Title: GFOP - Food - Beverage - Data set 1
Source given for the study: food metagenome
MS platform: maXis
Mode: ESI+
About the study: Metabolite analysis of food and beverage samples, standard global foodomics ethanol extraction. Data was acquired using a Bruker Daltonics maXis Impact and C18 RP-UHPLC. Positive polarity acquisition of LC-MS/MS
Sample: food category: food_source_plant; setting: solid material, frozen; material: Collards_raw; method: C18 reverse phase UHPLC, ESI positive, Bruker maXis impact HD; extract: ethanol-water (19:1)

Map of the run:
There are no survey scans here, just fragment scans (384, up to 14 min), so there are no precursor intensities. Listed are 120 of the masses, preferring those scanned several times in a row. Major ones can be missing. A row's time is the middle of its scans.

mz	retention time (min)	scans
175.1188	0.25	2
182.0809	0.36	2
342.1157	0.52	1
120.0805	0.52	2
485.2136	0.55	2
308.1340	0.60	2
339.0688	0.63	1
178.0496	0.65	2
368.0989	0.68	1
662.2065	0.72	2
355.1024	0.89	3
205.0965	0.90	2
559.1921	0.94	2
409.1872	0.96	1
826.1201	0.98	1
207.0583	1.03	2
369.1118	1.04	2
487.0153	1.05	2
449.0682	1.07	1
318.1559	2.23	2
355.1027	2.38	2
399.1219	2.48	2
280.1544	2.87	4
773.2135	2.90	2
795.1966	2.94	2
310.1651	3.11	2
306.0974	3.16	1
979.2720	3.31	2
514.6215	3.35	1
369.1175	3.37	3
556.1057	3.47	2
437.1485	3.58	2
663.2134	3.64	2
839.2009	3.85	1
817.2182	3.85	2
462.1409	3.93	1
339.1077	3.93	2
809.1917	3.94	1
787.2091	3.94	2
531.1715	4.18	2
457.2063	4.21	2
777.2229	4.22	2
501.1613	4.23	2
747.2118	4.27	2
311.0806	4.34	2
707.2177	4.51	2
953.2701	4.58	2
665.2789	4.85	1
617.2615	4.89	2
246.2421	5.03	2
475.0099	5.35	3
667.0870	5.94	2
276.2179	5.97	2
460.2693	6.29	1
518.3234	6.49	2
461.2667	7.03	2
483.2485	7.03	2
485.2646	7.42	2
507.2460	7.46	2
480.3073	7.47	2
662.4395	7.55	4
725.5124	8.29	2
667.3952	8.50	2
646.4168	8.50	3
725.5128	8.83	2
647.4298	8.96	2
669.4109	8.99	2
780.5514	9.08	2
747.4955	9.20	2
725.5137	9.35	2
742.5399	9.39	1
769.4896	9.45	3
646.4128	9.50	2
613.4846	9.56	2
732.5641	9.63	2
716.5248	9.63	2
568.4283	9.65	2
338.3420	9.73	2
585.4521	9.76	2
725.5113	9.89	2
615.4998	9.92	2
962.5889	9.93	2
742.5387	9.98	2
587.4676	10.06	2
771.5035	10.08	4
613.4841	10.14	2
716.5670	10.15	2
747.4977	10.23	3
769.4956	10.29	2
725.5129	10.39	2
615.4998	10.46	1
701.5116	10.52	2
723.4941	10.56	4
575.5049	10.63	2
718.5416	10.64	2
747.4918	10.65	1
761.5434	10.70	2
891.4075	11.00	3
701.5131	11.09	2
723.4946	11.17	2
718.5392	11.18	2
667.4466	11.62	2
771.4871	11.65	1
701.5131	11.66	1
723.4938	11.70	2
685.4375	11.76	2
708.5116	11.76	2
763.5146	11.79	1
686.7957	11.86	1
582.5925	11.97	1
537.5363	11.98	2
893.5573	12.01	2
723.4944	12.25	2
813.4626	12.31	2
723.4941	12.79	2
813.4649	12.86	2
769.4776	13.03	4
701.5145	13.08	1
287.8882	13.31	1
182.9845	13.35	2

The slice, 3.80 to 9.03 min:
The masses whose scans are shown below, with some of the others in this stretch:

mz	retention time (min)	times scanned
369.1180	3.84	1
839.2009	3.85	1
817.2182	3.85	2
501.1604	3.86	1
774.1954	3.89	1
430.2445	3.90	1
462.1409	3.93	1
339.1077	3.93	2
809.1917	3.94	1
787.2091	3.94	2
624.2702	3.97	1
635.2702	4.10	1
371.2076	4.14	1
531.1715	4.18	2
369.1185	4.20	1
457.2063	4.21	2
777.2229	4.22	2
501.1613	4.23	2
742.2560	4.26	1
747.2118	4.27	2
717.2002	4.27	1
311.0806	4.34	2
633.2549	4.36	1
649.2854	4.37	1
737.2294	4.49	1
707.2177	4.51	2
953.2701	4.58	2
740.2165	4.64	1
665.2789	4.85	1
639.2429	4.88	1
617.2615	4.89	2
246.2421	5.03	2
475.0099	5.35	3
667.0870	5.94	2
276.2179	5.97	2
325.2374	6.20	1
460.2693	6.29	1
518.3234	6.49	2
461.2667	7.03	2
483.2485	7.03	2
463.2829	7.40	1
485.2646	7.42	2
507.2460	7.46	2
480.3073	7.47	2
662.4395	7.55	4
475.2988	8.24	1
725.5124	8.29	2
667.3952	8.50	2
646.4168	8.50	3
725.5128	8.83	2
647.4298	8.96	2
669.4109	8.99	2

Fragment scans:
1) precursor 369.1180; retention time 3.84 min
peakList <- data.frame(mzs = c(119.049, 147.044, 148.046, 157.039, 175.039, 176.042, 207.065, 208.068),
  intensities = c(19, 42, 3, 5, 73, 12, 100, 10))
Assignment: Peaks explained: 207.065 C11H11O4+, 175.039 C10H7O3+, 147.044 C9H7O2+. The ion is C17H21O9+. Class: Cinnamic acids and derivatives.

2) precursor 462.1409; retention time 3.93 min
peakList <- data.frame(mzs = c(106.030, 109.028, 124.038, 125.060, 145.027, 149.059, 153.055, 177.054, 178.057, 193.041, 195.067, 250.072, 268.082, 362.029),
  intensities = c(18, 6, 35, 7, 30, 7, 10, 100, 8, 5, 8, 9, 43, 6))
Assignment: Fragments: 268.082 C12H14NO6+, 177.054 C10H9O3+, 153.055 C8H9O3+, 145.027 C9H5O2+, 124.038 C6H6NO2+, 106.030 C6H4NO+. Likely formula C22H23NO10 ([M+H]+, ion C22H24NO10+).

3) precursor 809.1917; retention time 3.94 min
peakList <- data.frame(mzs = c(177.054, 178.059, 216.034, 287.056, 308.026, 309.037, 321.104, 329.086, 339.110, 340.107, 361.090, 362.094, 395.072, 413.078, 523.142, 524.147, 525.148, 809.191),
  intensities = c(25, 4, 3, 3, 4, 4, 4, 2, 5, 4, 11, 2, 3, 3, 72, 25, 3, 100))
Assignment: Fragment formulas: 321.104 C9H21O12+, 287.056 C15H11O6+, 177.054 C10H9O3+. Likely formula C37H38O19 ([M+Na]+, ion C37H38NaO19+). Class: Flavonoids.
Structure candidates for C37H38O19 [M+Na]+, most likely first: COc1cc(C=CC(=O)OCC2OC(OC3C(Oc4c(-c5ccc(O)cc5)oc5cc(O)cc(O)c5c4=O)OC(CO)C(O)C3O)C(O)C(O)C2O)ccc1O, p=13%; COc1cc(C=CC(=O)OCC2OC(Oc3c(-c4ccc(O)cc4)oc4cc(OC5OC(CO)C(O)C(O)C5O)cc(O)c4c3=O)C(O)C(O)C2O)ccc1O, p=5%; COc1cc(C=CC(=O)OC2C(OC3C(CO)OC(Oc4c(-c5ccc(O)cc5)oc5cc(O)cc(O)c5c4=O)C(O)C3O)OC(CO)C(O)C2O)ccc1O, p=4%; not listed, p=78%

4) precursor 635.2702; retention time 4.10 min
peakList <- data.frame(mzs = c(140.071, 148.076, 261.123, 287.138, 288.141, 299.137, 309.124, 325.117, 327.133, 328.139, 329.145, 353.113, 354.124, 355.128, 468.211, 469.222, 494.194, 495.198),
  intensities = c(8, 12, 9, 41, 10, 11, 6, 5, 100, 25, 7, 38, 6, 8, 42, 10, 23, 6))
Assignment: Likely formula C33H38N4O9 ([M+H]+, ion C33H39N4O9+). Class: Tetrapyrroles and derivatives.

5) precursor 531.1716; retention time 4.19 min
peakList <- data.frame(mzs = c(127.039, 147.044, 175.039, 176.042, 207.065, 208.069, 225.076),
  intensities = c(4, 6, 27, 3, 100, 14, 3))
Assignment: Peaks explained: 207.065 C11H11O4+, 175.039 C10H7O3+. The ion is C23H31O14+. Class: Cinnamic acids and derivatives.

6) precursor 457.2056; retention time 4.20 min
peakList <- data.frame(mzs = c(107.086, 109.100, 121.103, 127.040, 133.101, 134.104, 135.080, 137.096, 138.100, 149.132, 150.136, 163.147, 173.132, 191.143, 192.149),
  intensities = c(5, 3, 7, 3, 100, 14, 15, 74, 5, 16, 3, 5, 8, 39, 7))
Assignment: Assigned product ions: 191.143 C13H19O+, 173.132 C13H17+, 149.132 C11H17+, 137.096 C9H13O+, 135.080 C9H11O+, 133.101 C10H13+. The ion is C22H33O10+. Class: Fatty Acyls.

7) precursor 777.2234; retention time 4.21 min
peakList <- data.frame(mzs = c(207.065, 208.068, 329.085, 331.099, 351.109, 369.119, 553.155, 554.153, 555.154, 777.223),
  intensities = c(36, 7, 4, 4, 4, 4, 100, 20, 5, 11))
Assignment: Assigned product ions: 369.119 C17H21O9+, 351.109 C17H19O8+, 207.065 C11H11O4+. Likely formula C34H42O19 ([M+Na]+, ion C34H42NaO19+). Class: Cinnamic acids and derivatives.
Structure candidates for C34H42O19 [M+Na]+, most likely first: 1,2-Disinapoylgentiobiose, COc1cc(C=CC(=O)OC2OC(COC3OC(CO)C(O)C(O)C3O)C(O)C(O)C2OC(=O)C=Cc2cc(OC)c(O)c(OC)c2)cc(OC)c1O, p=21%; Sibiricose A4, COc1cc(C=CC(=O)OC2C(CO)OC(OC3(CO)OC(CO)C(O)C3OC(=O)C=Cc3cc(OC)c(O)c(OC)c3)C(O)C2O)cc(OC)c1O, p=7%; COc1cc(C=CC(=O)OCC2OC(OCC3OC(OC(=O)C=Cc4cc(OC)c(O)c(OC)c4)C(O)C(O)C3O)C(O)C(O)C2O)cc(OC)c1O, p=6%; COc1cc(C=CC(=O)OC2OC(COC3OC(CO)C(O)C(O)C3O)C(OC(=O)C=Cc3cc(OC)c(O)c(OC)c3)C(O)C2O)cc(OC)c1O, p=4%; 3',6-Disinapoylsucrose, COc1cc(C=CC(=O)OCC2OC(OC3(CO)OC(CO)C(O)C3OC(=O)C=Cc3cc(OC)c(O)c(OC)c3)C(O)C(O)C2O)cc(OC)c1O, p=4%; not listed, p=58%

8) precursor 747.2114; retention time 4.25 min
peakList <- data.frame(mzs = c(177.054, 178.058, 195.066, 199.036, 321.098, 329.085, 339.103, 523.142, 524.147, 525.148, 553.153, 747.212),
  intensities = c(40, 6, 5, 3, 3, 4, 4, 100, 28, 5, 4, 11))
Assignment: Fragments: 195.066 C10H11O4+, 177.054 C10H9O3+. Likely formula C33H40O18 ([M+Na]+, ion C33H40NaO18+). Class: Cinnamic acids and derivatives.
Structure candidates for C33H40O18 [M+Na]+, most likely first: 2-Feruloyl-1-sinapoylgentiobiose, COc1cc(C=CC(=O)OC2C(OC(=O)C=Cc3cc(OC)c(O)c(OC)c3)OC(COC3OC(CO)C(O)C(O)C3O)C(O)C2O)ccc1O, p=14%; not listed, p=86%

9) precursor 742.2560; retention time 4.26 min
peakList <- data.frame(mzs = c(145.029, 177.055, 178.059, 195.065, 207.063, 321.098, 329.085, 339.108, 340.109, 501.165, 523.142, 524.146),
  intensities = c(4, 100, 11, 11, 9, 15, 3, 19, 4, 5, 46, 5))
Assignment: Comes out with scan 8, and together they fit one molecule, C33H40O18, as [M+Na]+ there and [M+NH4]+ here. Assigned product ions: 523.142 C24H27O13+, 339.108 C16H19O8+, 195.065 C10H11O4+, 177.055 C10H9O3+. [M+NH4]+ of C33H40O18; a weak lead is COc1cc(C=CC(=O)OC2C(O)C(CO)OC(OC3(CO)OC(COC(=O)C=Cc4cc(OC)c(O)c(OC)c4)C(O)C3O)C2O)ccc1O or something close to it. Class: Cinnamic acids and derivatives.

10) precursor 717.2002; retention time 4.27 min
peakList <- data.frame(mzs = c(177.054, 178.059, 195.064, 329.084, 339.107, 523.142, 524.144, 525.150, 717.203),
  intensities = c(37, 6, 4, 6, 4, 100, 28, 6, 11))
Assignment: Fragments: 195.064 C10H11O4+, 177.054 C10H9O3+. [M+Na]+ of C32H38O17: 1,2-Diferuloylgentiobiose, COc1cc(C=CC(=O)OC2OC(COC3OC(CO)C(O)C(O)C3O)C(O)C(O)C2OC(=O)C=Cc2ccc(O)c(OC)c2)ccc1O, or an isomer much like it. Class: Cinnamic acids and derivatives.

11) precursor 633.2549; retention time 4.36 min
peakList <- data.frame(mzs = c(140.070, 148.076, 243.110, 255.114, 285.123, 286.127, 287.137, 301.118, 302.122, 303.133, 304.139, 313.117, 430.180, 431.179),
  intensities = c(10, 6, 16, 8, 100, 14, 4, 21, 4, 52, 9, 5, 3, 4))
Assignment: Likely formula C33H36N4O9 ([M+H]+, ion C33H37N4O9+). Class: Tetrapyrroles and derivatives.

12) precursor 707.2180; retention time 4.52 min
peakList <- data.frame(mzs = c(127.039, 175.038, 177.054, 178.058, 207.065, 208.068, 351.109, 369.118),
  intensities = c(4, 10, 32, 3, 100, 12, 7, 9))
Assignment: The ion is C33H39O17+. Class: Cinnamic acids and derivatives.
Structure candidates for C33H40O18 [M+H-H2O]+, most likely first: 2-Feruloyl-1-sinapoylgentiobiose, COc1cc(C=CC(=O)OC2C(OC(=O)C=Cc3cc(OC)c(O)c(OC)c3)OC(COC3OC(CO)C(O)C(O)C3O)C(O)C2O)ccc1O, p=6%; Arillanin A, COc1cc(C=CC(=O)OC2C(O)C(CO)OC2(CO)OC2OC(COC(=O)C=Cc3cc(OC)c(O)c(OC)c3)C(O)C(O)C2O)ccc1O, p=4%; COc1cc(C=CC(=O)OC2C(O)C(CO)OC(OC3(CO)OC(COC(=O)C=Cc4cc(OC)c(O)c(OC)c4)C(O)C3O)C2O)ccc1O, p=3%; not listed, p=87%

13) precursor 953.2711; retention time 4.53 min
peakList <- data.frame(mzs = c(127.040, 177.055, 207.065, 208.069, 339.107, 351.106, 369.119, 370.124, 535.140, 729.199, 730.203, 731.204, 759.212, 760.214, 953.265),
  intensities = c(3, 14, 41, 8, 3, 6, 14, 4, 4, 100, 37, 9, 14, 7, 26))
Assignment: Likely formula C44H50O22 ([M+Na]+, ion C44H50NaO22+). Class: Cinnamic acids and derivatives.
Structure candidates for C44H50O22 [M+Na]+, most likely first: 2-Feruloyl-1,2'-disinapoylgentiobiose, COc1cc(C=CC(=O)OC2C(OC(=O)C=Cc3cc(OC)c(O)c(OC)c3)OC(COC3OC(CO)C(O)C(O)C3OC(=O)C=Cc3cc(OC)c(O)c(OC)c3)C(O)C2O)ccc1O, p=21%; COc1cc(C=CC(=O)OC2C(OC(=O)C=Cc3cc(OC)c(O)c(OC)c3)OC(COC3OC(COC(=O)C=Cc4cc(OC)c(O)c(OC)c4)C(O)C(O)C3O)C(O)C2O)ccc1O (in silico), p=5%; COc1cc(C=CC(=O)OC2C(OCC3OC(OC(=O)C=Cc4cc(OC)c(O)c(OC)c4)C(OC(=O)C=Cc4cc(OC)c(O)c(OC)c4)C(O)C3O)OC(CO)C(O)C2O)ccc1O (in silico), p=4%; not listed, p=70%

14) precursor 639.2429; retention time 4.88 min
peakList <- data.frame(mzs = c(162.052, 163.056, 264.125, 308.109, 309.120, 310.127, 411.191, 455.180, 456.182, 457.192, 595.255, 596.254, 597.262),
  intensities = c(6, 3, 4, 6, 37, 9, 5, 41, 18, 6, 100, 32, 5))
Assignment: Losses from the precursor: CO2 to 595.255. Likely formula C33H36N4O8 ([M+Na]+, ion C33H36N4NaO8+). Class: Tetrapyrroles and derivatives. Another ion of the same compound would help confirm this.

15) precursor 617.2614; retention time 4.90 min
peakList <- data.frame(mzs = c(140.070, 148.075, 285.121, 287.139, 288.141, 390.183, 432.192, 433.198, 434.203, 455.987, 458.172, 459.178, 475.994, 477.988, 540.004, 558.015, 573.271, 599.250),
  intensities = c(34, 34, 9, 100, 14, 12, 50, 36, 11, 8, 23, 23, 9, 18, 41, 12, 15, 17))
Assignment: Appears at about the same time as scan 14, and together they fit one molecule, C33H36N4O8, as [M+Na]+ there and [M+H]+ here. The ion is then C33H37N4O8+.

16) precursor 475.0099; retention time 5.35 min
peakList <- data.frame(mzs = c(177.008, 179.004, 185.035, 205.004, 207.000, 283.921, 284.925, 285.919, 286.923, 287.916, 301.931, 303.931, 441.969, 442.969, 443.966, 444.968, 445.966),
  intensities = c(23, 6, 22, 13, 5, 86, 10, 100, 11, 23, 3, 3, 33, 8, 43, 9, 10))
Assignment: Likely inorganic or metal-containing ion.

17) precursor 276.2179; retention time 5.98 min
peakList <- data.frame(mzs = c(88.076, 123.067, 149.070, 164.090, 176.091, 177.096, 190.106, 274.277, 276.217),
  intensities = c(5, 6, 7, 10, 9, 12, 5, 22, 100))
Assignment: Best ion formula, uncertain: C15H26N5+. A better scan would help confirm this.

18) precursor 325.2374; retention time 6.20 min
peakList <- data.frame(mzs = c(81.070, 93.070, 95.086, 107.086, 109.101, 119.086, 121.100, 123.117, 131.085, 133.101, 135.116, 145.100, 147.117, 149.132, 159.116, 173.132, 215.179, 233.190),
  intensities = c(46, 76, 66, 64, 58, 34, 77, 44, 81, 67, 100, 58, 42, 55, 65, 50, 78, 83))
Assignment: Assigned ions: 233.190 C16H25O+, 135.116 C10H15+. Probably MG 16:3, C19H32O4, as [M+H]+.

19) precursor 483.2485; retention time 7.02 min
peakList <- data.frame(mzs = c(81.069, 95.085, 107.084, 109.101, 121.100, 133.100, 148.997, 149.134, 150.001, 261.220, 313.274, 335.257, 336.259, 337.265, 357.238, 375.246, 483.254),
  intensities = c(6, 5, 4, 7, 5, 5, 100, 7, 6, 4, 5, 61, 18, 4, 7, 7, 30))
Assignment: Fragments: 313.274 C19H37O3+, 148.997 C2H7NaO4P+, 121.100 C9H13+, 109.101 C8H13+, 95.085 C7H11+, 81.069 C6H9+. Likely formula C23H41O7P ([M+Na]+, ion C23H41NaO7P+). Class: Glycerophospholipids.
Structure candidates for C23H41O7P [M+Na]+, most likely first: CCC=CCC=CCC=CCCCCCCCC(=O)OCC(O)COP(=O)(O)OCC, p=43%; CCC=CCC=CCC=CCCCCCCCC(=O)OC(CO)COP(=O)(O)OCC (in silico), p=3%; not listed, p=54%

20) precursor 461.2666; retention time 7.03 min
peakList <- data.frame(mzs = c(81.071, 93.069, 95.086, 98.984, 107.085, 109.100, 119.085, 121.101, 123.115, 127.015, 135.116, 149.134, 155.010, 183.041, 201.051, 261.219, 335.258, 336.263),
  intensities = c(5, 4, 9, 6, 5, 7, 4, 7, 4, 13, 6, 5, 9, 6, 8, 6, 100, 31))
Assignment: Comes out with scan 19, and together they fit one molecule, C23H41O7P, as [M+Na]+ there and [M+H]+ here. So this ion is probably C23H42O7P+.
Structure candidates for C23H41O7P [M+H]+, most likely first: CCC=CCC=CCC=CCCCCCCCC(=O)OCC(O)COP(=O)(O)OCC, p=44%; CCC=CCC=CCC=CCCCCCCCC(=O)OC(CO)COP(=O)(O)OCC (in silico), p=4%; not listed, p=52%

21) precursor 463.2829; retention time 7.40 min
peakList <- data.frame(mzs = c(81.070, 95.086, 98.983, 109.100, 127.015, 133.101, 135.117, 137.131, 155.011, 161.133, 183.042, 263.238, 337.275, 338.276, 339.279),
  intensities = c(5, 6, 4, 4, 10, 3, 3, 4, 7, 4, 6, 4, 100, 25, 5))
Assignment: Fragments: 337.275 C21H37O3+, 155.011 C3H8O5P+, 127.015 C2H8O4P+. [M+H]+ of C23H43O7P; a weak lead is CCCCCC=CCC=CCCCCCCCC(=O)OCC(O)COP(=O)(O)OCC or something close to it. Class: Glycerophospholipids.
Structure candidates for C23H43O7P [M+H]+, most likely first: CCCCCC=CCC=CCCCCCCCC(=O)OCC(O)COP(=O)(O)OCC, p=41%; CCCCCC=CCC=CCCCCCCCC(=O)OC(CO)COP(=O)(O)OCC (in silico), p=5%; not listed, p=54%

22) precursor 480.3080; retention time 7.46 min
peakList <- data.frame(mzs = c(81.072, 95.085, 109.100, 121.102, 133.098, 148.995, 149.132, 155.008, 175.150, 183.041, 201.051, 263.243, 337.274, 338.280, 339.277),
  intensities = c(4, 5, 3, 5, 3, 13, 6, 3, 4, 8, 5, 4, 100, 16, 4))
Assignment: Appears at about the same time as scan 21, and the two masses fit one molecule, C23H43O7P, as [M+H]+ there and [M+NH4]+ here. So this ion is probably C23H47NO7P+.
Structure candidates for C23H43O7P [M+NH4]+, most likely first: CCCCCC=CCC=CCCCCCCCC(=O)OCC(O)COP(=O)(O)OCC, p=45%; CCCCCC=CCC=CCCCCCCCC(=O)OCC(O)COP(=O)(OC)OC (in silico), p=6%; not listed, p=49%

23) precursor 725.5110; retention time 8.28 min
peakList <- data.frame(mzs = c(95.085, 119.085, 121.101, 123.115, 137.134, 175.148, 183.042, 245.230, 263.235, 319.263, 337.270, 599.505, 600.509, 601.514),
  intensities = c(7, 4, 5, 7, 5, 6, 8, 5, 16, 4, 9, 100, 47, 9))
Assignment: Fragments: 599.505 C39H67O4+, 263.235 C18H31O+, 183.042 C5H12O5P+, 175.148 C13H19+, 121.101 C9H13+, 95.085 C7H11+. Likely formula C41H73O8P ([M+H]+, ion C41H74O8P+).

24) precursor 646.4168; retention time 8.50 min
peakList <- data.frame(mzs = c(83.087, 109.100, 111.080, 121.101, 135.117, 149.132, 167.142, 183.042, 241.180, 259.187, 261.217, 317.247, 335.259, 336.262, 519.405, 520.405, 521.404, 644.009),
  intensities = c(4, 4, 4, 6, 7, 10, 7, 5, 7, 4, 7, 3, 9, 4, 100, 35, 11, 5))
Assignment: Fragments with one fitting formula: 149.132 C11H17+, 135.117 C10H15+, 121.101 C9H13+.

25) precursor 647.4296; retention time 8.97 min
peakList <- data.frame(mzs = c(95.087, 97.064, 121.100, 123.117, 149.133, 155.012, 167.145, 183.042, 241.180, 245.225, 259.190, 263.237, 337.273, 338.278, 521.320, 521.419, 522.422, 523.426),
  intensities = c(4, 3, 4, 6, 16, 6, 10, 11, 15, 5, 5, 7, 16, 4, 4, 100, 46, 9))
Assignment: Assigned product ions: 521.419 C32H57O5+, 149.133 C11H17+. Likely formula C34H63O9P ([M+H]+, ion C34H64O9P+).
Structure candidates for C34H63O9P [M+H]+, most likely first: CCCCCC=CCC=CCCCCCCCC(=O)OC(COC(=O)CCCCCCCCCCO)COP(=O)(O)OCC (in silico), p=11%; CCCCCC=CCC=CCCCCCCCC(=O)OCC(COP(=O)(O)OCC)OC(=O)CCCCCCCCCCO (in silico), p=5%; not listed, p=84%

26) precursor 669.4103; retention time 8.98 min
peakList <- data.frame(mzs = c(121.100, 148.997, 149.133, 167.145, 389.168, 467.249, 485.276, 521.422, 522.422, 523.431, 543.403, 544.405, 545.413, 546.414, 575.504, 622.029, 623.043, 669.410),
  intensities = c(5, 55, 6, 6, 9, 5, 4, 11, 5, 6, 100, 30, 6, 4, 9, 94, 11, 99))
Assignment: Elutes with scan 25, and the two masses fit one molecule, C34H63O9P, as [M+H]+ there and [M+Na]+ here. So this ion is probably C34H63NaO9P+.

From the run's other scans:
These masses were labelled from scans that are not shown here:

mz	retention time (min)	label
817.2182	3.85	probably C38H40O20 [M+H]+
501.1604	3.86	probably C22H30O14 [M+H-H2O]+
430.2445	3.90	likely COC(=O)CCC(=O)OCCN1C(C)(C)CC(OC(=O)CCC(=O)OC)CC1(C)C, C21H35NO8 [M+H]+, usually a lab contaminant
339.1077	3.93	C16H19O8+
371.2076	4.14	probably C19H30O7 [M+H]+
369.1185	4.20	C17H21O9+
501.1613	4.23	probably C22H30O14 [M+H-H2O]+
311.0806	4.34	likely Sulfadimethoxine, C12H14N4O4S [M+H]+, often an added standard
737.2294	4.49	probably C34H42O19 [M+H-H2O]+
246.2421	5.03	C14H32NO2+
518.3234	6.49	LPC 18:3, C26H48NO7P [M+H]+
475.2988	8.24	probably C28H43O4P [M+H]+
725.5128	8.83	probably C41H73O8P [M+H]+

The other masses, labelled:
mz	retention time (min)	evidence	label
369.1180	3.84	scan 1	C17H21O9+
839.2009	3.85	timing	probably [M+Na]+ of the molecule that gives 817.2182 (C38H40O20)
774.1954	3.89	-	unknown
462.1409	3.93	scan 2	probably C22H23NO10 [M+H]+
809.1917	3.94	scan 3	probably C37H38O19 [M+Na]+
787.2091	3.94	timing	probably [M+H]+ of the molecule that gives 809.1917 (C37H38O19)
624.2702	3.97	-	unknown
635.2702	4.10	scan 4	probably C33H38N4O9 [M+H]+
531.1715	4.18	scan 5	C23H31O14+
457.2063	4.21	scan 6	C22H33O10+
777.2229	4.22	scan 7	probably C34H42O19 [M+Na]+
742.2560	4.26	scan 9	tentatively COc1cc(C=CC(=O)OC2C(O)C(CO)OC(OC3(CO)OC(COC(=O)C=Cc4cc(OC)c(O)c(OC)c4)C(O)C3O)C2O)ccc1O or an isomer, C33H40O18 [M+NH4]+
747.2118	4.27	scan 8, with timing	probably [M+Na]+ of the molecule that gives 742.2560 (C33H40O18)
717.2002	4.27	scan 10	1,2-Diferuloylgentiobiose or an isomer, C32H38O17 [M+Na]+
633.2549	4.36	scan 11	probably C33H36N4O9 [M+H]+
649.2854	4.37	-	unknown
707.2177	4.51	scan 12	C33H39O17+
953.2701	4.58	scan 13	probably C44H50O22 [M+Na]+
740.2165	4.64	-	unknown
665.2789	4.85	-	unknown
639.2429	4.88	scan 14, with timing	probably [M+Na]+ of the molecule that gives 617.2615 (C33H36N4O8)
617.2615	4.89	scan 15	probably C33H36N4O8 [M+H]+
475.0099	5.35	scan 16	probably an inorganic or metal-containing ion
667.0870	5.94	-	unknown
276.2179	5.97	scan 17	tentatively C15H26N5+
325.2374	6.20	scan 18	likely MG 16:3, C19H32O4 [M+H]+
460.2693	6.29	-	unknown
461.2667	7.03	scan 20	probably C23H41O7P [M+H]+
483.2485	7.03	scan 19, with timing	probably [M+Na]+ of the molecule that gives 461.2667 (C23H41O7P)
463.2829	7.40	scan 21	tentatively CCCCCC=CCC=CCCCCCCCC(=O)OCC(O)COP(=O)(O)OCC or an isomer, C23H43O7P [M+H]+
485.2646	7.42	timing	probably [M+Na]+ of the molecule that gives 463.2829 (tentatively CCCCCC=CCC=CCCCCCCCC(=O)OCC(O)COP(=O)(O)OCC or an isomer)
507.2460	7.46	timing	probably [M+2Na-H]+ of the molecule that gives 463.2829 (tentatively CCCCCC=CCC=CCCCCCCCC(=O)OCC(O)COP(=O)(O)OCC or an isomer)
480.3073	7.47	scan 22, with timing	probably [M+NH4]+ of the molecule that gives 463.2829 (tentatively CCCCCC=CCC=CCCCCCCCC(=O)OCC(O)COP(=O)(O)OCC or an isomer)
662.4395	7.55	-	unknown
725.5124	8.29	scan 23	probably C41H73O8P [M+H]+
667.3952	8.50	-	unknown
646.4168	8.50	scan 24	unknown
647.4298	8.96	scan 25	probably C34H63O9P [M+H]+
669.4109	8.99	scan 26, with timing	probably [M+Na]+ of the molecule that gives 647.4298 (C34H63O9P)

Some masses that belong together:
- At 3.85 min, 2 masses probably come from one molecule, C38H40O20: 817.2182 [M+H]+ and 839.2009 [M+Na]+.
- At 3.94 min, 2 masses probably come from one molecule, C37H38O19: 809.1917 [M+Na]+ and 787.2091 [M+H]+.
- At 4.26 min, 2 masses probably come from one molecule, tentatively COc1cc(C=CC(=O)OC2C(O)C(CO)OC(OC3(CO)OC(COC(=O)C=Cc4cc(OC)c(O)c(OC)c4)C(O)C3O)C2O)ccc1O or an isomer (C33H40O18): 742.2560 [M+NH4]+ and 747.2118 [M+Na]+.
- At 4.89 min, 2 masses probably come from one molecule, C33H36N4O8: 617.2615 [M+H]+ and 639.2429 [M+Na]+.
- At 7.03 min, 2 masses probably come from one molecule, C23H41O7P: 461.2667 [M+H]+ and 483.2485 [M+Na]+.
- At 7.40 min, 4 masses probably come from one molecule, tentatively CCCCCC=CCC=CCCCCCCCC(=O)OCC(O)COP(=O)(O)OCC or an isomer (C23H43O7P): 463.2829 [M+H]+, 485.2646 [M+Na]+, 480.3073 [M+NH4]+ and 507.2460 [M+2Na-H]+.
- At 8.96 min, 2 masses probably come from one molecule, C34H63O9P: 647.4298 [M+H]+ and 669.4109 [M+Na]+.